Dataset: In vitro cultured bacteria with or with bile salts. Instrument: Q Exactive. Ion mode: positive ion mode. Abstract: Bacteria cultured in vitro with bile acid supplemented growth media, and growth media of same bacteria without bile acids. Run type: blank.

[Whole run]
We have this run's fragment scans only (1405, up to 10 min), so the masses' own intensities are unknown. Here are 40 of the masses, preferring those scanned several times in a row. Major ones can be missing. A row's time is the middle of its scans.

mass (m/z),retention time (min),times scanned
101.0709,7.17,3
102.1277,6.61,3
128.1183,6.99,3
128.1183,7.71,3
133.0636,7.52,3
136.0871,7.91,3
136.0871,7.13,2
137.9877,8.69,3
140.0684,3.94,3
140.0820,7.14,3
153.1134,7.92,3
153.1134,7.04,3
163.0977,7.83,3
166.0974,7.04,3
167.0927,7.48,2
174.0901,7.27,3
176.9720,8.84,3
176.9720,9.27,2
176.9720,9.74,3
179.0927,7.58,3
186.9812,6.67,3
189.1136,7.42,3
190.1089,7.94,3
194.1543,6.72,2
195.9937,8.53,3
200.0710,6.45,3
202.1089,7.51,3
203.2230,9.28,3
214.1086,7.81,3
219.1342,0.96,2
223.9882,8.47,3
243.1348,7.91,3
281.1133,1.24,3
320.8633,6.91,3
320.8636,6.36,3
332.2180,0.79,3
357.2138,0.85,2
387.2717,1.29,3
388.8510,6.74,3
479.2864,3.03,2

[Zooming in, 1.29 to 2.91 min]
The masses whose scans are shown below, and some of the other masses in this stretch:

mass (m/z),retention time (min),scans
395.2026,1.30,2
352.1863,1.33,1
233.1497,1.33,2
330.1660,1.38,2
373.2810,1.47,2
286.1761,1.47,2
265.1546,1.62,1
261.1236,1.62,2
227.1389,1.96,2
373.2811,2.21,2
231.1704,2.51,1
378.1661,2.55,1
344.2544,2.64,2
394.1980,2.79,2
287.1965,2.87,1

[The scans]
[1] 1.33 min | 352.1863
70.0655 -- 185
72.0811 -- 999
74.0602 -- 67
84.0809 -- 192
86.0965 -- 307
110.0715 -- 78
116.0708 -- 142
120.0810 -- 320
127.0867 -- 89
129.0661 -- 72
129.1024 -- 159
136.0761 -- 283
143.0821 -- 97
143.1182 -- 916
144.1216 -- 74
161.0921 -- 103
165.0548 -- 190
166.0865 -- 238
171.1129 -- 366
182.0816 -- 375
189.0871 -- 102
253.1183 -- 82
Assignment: C17H26N3O5+; most likely C17H25N3O5 as [M+H]+. No structure assigned. Estimated probability 0.97.
Peak formulas, by exact mass: 253.1183 = C12H17N2O4+ (loss of C5H9NO); 189.0871 = C7H13N2O4+ (loss of C10H13NO); 182.0816 = C9H12NO3+ (loss of C8H14N2O2); 171.1129 = C8H15N2O2+ (loss of C9H11NO3); 166.0865 = C9H12NO2+ (loss of C8H14N2O3); 165.0548 = C9H9O3+ (loss of C8H17N3O2); 161.0921 = C6H13N2O3+ (loss of C11H13NO2); 143.1182 = C7H15N2O+; 143.0821 = C6H11N2O2+; 136.0761 = C8H10NO+; 129.1024 = C6H13N2O+; 129.0661 = C5H9N2O2+; 127.0867 = C6H11N2O+; 120.0810 = C8H10N+; 116.0708 = C5H10NO2+; 110.0715 = C5H8N3+; 86.0965 = C5H12N+; 84.0809 = C5H10N+; 74.0602 = C3H8NO+; 72.0811 = C4H10N+; 70.0655 = C4H8N+
Candidates for C17H25N3O5 [M+H]+, with the chance of each: Ala-Val-Tyr, CC(N)C(=O)NC(C(=O)NC(Cc1ccc(O)cc1)C(=O)O)C(C)C, p=51%; Val-Ala-Tyr, CC(NC(=O)C(N)C(C)C)C(=O)NC(Cc1ccc(O)cc1)C(=O)O, p=10%; Gly-Leu-Tyr, CC(C)CC(NC(=O)CN)C(=O)NC(Cc1ccc(O)cc1)C(=O)O, p=8%; something else, p=31%

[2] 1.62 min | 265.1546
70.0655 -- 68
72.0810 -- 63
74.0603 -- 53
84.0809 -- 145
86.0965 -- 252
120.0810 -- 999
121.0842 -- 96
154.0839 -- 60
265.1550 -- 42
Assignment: Level 3: C14H20N2O3 | [M+H]+ | Phenylalanylvaline or isomer | CC(C)C(NC(=O)C(N)Cc1ccccc1)C(=O)O.
Peak formulas, by exact mass: 265.1550 = C14H21N2O3+ precursor; 120.0810 = C8H10N+ (loss of C6H11NO3); 86.0965 = C5H12N+ (loss of C9H9NO3); 84.0809 = C5H10N+ (loss of C9H11NO3); 74.0603 = C3H8NO+ (loss of C11H13NO2); 72.0810 = C4H10N+ (loss of C10H11NO3); 70.0655 = C4H8N+ (loss of C10H13NO3)

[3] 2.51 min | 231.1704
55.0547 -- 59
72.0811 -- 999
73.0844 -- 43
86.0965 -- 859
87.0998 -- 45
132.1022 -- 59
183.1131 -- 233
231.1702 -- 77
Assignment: [M+H]+ of C11H22N2O3. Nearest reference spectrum ValylIsoleucine, CCC(C)C(NC(=O)C(N)C(C)C)C(=O)O; the fit is partial, so an isomer is as likely.
Peak formulas, by exact mass: 231.1702 = C11H23N2O3+ precursor; 132.1022 = C6H14NO2+ (loss of C5H9NO); 86.0965 = C5H12N+ (loss of C6H11NO3); 72.0811 = C4H10N+ (loss of C7H13NO3); 55.0547 = C4H7+ (loss of C7H16N2O3)

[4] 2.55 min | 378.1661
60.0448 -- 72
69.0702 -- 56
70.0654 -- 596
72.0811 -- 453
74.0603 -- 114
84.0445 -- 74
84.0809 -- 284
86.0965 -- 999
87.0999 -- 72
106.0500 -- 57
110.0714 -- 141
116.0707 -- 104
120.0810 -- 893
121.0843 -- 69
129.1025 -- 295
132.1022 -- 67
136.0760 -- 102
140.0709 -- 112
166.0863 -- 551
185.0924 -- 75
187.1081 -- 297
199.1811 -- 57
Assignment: C18H24N3O6+; most likely C18H23N3O6 as [M+H]+. No structure assigned. Estimated probability 0.81.
Peak formulas, by exact mass: 187.1081 = C8H15N2O3+ (loss of C10H9NO3); 185.0924 = C8H13N2O3+ (loss of C10H11NO3); 166.0863 = C9H12NO2+; 140.0709 = C7H10NO2+; 136.0760 = C8H10NO+; 132.1022 = C6H14NO2+; 129.1025 = C6H13N2O+; 120.0810 = C8H10N+; 116.0707 = C5H10NO2+; 110.0714 = C5H8N3+; 106.0500 = C3H8NO3+; 86.0965 = C5H12N+; 84.0809 = C5H10N+; 84.0445 = C4H6NO+; 74.0603 = C3H8NO+; 72.0811 = C4H10N+; 70.0654 = C4H8N+; 69.0702 = C5H9+; 60.0448 = C2H6NO+

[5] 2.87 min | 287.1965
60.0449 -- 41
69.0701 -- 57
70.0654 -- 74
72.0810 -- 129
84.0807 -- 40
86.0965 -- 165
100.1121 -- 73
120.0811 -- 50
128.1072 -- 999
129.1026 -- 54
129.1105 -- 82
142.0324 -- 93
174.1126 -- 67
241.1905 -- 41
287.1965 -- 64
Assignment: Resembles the [M+H]+ spectrum of Pro-ile (CCC(C)C(NC(=O)C1CCCN1)C(=O)O, m/z 229.1547); the precursor differs by +C3H6O. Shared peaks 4, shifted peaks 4. Ion C14H27N2O4+, neutral C14H26N2O4. The scaffold is a hypothesis.
Peak formulas, by exact mass: 287.1965 = C14H27N2O4+ precursor; 241.1905 = C13H25N2O2+ (loss of CH2O2); 174.1126 = C8H16NO3+ (loss of C6H11NO); 129.1026 = C6H13N2O+ (loss of C8H14O3); 128.1072 = C7H14NO+ (loss of C7H13NO3); 120.0811 = C8H10N+; 86.0965 = C5H12N+; 84.0807 = C5H10N+; 72.0810 = C4H10N+; 70.0654 = C4H8N+; 69.0701 = C5H9+

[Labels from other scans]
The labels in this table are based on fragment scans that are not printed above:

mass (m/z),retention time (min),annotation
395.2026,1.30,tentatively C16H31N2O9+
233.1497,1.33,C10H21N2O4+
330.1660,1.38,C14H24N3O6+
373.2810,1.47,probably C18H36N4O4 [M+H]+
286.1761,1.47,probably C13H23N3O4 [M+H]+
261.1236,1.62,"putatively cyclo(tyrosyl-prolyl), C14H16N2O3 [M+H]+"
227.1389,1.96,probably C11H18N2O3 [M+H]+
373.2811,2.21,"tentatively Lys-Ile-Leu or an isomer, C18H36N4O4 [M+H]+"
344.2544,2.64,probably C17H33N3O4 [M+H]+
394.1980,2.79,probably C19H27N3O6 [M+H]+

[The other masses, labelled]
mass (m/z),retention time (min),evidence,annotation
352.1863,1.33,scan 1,probably C17H25N3O5 [M+H]+
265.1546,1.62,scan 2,"tentatively Phenylalanylvaline or an isomer, C14H20N2O3 [M+H]+"
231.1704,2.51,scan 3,"tentatively ValylIsoleucine or an isomer, C11H22N2O3 [M+H]+"
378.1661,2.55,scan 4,probably C18H23N3O6 [M+H]+
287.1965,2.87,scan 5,probably C14H26N2O4 [M+H]+